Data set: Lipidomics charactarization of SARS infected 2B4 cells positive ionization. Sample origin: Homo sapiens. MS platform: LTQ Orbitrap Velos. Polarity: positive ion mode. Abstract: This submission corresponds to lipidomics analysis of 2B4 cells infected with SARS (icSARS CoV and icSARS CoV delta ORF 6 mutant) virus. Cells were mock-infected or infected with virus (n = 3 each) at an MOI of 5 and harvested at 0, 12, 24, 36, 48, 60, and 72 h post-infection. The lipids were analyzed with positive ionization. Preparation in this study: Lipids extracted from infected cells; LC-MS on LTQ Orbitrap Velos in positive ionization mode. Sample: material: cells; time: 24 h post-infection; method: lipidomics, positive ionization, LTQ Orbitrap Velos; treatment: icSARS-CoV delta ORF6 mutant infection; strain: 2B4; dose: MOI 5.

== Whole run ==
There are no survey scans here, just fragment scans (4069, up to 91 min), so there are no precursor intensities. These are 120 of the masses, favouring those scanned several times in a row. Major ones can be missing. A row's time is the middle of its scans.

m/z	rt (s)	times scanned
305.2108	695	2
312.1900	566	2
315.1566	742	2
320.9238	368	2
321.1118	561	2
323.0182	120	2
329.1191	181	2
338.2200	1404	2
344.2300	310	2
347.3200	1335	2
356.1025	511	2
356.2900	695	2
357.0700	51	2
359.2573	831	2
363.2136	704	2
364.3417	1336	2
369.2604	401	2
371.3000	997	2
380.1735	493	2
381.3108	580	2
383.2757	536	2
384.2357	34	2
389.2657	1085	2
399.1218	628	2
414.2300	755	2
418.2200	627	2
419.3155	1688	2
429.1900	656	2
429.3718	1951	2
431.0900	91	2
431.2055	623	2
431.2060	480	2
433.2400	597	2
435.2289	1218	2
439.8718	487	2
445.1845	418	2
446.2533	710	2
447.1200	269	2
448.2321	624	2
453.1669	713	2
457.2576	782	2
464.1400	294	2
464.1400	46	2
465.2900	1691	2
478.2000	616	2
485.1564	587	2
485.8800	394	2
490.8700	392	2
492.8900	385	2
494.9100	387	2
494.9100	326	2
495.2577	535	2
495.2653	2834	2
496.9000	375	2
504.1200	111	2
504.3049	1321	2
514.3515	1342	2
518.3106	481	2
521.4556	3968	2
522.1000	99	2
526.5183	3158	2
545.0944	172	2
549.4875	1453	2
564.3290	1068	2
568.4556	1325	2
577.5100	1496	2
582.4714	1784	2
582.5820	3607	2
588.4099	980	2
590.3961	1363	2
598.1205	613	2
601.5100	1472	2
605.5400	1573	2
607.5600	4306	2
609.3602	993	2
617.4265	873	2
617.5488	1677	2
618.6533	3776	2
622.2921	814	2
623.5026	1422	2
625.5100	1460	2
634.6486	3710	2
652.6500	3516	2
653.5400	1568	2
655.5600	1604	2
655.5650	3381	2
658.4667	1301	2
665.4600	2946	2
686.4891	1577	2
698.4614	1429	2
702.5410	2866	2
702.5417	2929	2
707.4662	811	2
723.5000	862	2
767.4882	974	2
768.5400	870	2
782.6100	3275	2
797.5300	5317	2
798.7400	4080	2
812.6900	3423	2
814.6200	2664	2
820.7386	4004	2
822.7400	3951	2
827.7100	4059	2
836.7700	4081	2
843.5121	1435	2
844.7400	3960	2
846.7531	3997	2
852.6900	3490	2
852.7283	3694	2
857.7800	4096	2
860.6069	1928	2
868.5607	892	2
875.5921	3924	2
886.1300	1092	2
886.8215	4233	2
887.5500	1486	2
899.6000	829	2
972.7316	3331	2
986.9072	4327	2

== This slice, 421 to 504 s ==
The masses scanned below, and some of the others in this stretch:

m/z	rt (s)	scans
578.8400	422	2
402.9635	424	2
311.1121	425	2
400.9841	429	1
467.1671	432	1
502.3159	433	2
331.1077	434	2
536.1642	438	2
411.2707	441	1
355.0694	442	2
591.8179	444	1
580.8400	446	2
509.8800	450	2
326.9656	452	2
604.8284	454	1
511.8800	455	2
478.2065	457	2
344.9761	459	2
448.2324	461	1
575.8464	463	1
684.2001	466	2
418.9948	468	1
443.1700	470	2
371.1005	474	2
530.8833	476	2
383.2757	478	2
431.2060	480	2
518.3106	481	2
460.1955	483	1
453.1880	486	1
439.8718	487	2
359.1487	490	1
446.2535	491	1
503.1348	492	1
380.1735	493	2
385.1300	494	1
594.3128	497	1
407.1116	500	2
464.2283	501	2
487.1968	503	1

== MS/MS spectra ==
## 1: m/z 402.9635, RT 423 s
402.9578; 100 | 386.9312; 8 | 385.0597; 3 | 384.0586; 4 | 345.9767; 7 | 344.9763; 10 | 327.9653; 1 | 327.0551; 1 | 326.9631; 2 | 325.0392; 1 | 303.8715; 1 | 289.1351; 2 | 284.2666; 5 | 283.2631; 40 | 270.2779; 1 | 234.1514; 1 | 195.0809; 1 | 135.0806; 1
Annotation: Likely inorganic or metal-containing ion. This scan alone may not settle the call.

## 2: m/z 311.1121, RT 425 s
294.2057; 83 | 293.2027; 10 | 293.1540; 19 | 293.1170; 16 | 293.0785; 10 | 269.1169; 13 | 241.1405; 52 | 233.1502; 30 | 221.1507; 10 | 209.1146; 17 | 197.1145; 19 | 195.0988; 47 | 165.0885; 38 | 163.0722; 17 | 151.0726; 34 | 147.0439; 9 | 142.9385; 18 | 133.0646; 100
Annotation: Tentative composition C16H15N4O3+. This scan alone may not settle the call.

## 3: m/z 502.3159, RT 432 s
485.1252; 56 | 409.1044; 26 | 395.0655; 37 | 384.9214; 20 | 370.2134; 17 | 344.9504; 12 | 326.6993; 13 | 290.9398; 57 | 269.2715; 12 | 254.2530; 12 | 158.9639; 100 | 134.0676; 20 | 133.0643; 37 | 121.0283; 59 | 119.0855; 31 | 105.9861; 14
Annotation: Tentative composition C29H44NO6+. This scan alone may not settle the call. Some main peaks are unassigned, so the spectrum may be mixed.

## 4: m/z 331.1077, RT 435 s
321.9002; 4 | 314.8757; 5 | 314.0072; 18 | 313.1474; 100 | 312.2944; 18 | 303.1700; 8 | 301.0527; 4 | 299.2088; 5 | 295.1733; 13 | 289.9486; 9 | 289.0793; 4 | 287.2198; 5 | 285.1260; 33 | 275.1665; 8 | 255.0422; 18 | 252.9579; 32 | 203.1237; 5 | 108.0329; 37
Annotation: Tentative composition C20H15N2O3+. This scan alone may not settle the call. Some main peaks are unassigned, so the spectrum may be mixed.

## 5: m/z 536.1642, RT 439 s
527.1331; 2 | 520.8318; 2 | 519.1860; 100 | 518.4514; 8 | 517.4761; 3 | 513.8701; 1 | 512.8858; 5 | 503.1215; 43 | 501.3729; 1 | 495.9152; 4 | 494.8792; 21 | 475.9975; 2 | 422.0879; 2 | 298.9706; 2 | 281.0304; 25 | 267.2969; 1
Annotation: Likely siloxane background ion. This scan alone may not settle the call.

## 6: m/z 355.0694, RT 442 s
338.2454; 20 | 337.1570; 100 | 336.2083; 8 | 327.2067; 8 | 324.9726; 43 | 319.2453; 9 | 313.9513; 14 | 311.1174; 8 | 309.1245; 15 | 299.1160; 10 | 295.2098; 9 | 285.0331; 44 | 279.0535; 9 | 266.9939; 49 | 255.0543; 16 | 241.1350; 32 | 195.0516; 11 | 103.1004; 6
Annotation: Likely siloxane background ion. This scan alone may not settle the call.

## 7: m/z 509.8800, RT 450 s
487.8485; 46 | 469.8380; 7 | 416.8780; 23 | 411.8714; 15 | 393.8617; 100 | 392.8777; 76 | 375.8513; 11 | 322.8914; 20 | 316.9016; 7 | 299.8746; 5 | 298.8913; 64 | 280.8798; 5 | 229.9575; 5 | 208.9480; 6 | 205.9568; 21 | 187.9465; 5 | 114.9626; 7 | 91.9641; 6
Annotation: Likely inorganic or metal-containing ion.

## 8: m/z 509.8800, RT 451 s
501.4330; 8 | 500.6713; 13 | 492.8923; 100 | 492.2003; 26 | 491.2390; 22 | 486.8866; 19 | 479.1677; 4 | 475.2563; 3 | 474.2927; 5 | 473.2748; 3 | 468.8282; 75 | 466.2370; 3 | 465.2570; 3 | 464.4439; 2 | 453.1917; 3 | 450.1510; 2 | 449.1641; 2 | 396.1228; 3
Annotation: Likely inorganic or metal-containing ion. This scan alone may not settle the call.

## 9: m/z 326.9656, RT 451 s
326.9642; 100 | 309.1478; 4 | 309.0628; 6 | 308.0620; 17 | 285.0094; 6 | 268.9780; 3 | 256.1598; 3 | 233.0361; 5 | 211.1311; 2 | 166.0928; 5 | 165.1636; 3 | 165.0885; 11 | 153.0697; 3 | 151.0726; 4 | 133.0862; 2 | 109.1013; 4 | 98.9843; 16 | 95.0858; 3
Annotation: By mass alone: 109.1013 C8H13+, 95.0858 C7H11+.

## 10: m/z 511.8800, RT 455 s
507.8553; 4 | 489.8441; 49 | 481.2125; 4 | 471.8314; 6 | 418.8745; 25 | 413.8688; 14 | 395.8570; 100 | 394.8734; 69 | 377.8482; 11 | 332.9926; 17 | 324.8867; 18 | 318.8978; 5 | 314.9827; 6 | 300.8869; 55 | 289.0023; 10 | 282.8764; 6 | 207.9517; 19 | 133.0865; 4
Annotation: Likely inorganic or metal-containing ion.

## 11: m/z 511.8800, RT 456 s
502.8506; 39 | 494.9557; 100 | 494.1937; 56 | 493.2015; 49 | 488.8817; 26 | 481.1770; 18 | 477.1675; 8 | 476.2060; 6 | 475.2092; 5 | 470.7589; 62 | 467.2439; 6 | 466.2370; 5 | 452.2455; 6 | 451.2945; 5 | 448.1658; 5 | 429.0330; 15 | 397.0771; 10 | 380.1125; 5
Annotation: Likely inorganic or metal-containing ion. This scan alone may not settle the call.

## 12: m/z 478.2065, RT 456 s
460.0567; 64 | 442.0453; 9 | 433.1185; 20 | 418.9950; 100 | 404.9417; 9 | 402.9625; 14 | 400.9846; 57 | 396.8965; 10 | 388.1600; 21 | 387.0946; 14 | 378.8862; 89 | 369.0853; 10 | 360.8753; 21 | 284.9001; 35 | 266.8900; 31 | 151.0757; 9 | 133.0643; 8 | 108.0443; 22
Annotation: By mass alone: 151.0757 C9H11O2+, 108.0443 C6H6NO+.

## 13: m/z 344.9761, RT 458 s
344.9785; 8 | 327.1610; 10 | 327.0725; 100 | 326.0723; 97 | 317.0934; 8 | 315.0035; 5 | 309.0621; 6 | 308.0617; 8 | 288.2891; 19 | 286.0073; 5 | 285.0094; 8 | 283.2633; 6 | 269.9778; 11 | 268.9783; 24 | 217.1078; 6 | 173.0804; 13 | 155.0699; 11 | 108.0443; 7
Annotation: By mass alone: 108.0443 C6H6NO+.

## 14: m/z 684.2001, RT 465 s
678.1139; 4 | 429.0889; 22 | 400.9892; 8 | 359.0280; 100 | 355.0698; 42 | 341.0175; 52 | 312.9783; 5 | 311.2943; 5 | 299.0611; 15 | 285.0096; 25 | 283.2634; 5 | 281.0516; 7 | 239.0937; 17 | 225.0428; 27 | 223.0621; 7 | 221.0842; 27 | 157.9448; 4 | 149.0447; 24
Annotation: Likely siloxane background ion.

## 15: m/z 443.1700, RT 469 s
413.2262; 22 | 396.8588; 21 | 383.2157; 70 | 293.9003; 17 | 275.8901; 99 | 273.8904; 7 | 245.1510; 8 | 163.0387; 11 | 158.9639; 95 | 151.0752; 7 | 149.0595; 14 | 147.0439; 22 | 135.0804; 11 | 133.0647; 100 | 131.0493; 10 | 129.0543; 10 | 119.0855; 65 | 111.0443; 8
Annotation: By mass alone: 135.0804 C9H11O+, 129.0543 C6H9O3+, 119.0855 C9H11+, 111.0443 C6H7O2+.

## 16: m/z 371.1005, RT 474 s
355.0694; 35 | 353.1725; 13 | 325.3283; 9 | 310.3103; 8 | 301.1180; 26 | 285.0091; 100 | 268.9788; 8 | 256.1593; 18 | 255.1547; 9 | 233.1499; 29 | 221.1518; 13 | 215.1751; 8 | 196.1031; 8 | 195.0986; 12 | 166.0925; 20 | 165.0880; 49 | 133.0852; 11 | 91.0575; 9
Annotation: No confident match or formula.

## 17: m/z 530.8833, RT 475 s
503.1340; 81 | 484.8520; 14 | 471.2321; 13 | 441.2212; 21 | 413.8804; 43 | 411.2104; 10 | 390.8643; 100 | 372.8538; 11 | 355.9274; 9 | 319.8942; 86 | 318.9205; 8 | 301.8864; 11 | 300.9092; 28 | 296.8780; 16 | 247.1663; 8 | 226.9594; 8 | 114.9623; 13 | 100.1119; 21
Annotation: Likely inorganic or metal-containing ion.

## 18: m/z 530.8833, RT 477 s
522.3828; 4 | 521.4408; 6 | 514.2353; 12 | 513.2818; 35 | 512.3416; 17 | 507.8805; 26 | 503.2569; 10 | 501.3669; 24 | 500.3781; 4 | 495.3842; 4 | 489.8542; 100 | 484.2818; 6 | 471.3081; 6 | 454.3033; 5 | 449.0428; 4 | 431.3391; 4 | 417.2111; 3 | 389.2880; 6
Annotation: Likely inorganic or metal-containing ion. This scan alone may not settle the call.

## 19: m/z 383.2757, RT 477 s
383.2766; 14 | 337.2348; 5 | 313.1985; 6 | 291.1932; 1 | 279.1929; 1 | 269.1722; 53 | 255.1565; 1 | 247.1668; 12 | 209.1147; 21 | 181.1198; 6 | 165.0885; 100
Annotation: Ranked ion formulas (unconfirmed): C20H40NaO5+, score 0.09.

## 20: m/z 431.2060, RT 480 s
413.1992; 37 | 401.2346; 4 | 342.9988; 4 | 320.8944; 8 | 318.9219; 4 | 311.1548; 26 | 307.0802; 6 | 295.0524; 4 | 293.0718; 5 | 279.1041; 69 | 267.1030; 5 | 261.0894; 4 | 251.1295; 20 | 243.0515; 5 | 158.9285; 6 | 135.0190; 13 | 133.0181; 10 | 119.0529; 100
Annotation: The ion is C24H31O7+. This scan alone may not settle the call. Some main peaks are unassigned, so the spectrum may be mixed.

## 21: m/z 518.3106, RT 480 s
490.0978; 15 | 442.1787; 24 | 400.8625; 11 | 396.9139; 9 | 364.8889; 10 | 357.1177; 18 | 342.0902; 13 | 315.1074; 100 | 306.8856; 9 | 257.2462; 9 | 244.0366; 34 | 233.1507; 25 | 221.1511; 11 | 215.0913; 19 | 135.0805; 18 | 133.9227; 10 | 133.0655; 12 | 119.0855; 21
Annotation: By mass alone: 135.0805 C9H11O+, 119.0855 C9H11+.

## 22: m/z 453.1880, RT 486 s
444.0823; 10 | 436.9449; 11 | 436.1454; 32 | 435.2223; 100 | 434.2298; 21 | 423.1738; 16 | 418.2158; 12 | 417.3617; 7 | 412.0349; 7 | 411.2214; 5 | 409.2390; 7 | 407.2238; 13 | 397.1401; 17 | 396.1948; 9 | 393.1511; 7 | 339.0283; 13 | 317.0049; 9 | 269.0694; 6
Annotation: Tentative composition C24H30NaO7+. Some main peaks are unassigned, so the spectrum may be mixed.

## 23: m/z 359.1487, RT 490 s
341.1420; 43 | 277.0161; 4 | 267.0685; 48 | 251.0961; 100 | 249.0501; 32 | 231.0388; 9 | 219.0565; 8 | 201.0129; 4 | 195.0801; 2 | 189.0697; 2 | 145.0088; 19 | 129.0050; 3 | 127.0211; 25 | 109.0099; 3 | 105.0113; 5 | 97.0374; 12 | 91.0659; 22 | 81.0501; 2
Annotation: Tentative composition C20H23O6+. This scan alone may not settle the call. Some main peaks are unassigned, so the spectrum may be mixed.

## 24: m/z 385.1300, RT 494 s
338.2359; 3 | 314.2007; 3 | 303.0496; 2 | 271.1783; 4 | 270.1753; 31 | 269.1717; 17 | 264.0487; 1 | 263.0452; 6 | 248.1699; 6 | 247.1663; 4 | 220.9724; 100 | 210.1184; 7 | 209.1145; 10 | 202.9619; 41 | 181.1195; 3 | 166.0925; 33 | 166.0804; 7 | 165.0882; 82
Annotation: Ranked ion formulas (unconfirmed): C16H26NaO7S+, score 0.10.

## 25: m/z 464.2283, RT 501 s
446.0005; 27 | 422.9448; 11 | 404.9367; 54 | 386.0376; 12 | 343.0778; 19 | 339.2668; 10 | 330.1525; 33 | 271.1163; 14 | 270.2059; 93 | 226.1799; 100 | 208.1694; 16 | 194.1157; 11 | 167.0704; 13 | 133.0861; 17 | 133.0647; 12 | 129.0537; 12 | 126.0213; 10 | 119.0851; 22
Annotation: Tentative composition C24H34NO8+. This scan alone may not settle the call.
Peaks: 270.2059: C15H28NO3+ | 226.1799: C13H24NO2+ | 208.1694: C13H22NO+ | 167.0704: C9H11O3+ | 133.0861: C6H13O3+ | 133.0647: C9H9O+ | 129.0537: C6H9O3+ | 119.0851: C9H11+

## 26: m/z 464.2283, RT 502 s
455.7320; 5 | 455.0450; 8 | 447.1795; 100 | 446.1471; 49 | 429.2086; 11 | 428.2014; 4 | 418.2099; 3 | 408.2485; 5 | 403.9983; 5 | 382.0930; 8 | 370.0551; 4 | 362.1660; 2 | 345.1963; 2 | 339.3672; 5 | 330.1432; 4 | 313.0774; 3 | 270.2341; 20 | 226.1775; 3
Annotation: Tentative composition C24H34NO8+. This scan alone may not settle the call. Some main peaks are unassigned, so the spectrum may be mixed.

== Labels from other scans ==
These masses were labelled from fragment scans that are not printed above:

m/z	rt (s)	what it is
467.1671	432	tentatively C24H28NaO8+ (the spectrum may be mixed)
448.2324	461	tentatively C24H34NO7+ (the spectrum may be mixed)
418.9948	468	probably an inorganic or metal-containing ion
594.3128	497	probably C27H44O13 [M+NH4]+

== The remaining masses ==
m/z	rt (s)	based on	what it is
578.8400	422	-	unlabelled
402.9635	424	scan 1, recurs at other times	probably an inorganic or metal-containing ion (perhaps background, or a peak's tail)
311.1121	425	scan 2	tentatively C16H15N4O3+
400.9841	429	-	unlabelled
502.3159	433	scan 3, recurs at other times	tentatively C29H44NO6+ (the spectrum may be mixed) (perhaps background, or a peak's tail)
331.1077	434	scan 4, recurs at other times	tentatively C20H15N2O3+ (the spectrum may be mixed) (perhaps background, or a peak's tail)
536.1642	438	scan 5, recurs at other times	probably a siloxane background ion (perhaps background, or a peak's tail)
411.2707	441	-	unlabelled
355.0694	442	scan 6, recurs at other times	probably a siloxane background ion (perhaps background, or a peak's tail)
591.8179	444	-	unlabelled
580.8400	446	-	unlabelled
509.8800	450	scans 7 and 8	probably an inorganic or metal-containing ion
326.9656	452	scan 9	unlabelled
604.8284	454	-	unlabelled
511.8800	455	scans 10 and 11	probably an inorganic or metal-containing ion
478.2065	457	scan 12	unlabelled
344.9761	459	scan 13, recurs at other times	unlabelled (perhaps background, or a peak's tail)
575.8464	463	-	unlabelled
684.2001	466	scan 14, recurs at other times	probably a siloxane background ion (perhaps background, or a peak's tail)
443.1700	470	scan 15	unlabelled
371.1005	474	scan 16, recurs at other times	unlabelled (perhaps background, or a peak's tail)
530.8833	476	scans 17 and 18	probably an inorganic or metal-containing ion
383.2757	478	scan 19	unlabelled
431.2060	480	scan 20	probably C24H31O7+ (the spectrum may be mixed)
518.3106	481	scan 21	unlabelled
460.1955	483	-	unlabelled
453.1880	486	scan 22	tentatively C24H30NaO7+ (the spectrum may be mixed)
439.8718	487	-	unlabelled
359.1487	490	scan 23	tentatively C20H23O6+ (the spectrum may be mixed)
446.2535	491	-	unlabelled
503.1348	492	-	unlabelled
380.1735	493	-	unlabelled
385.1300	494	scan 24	unlabelled
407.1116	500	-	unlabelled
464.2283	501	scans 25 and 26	tentatively C24H34NO8+
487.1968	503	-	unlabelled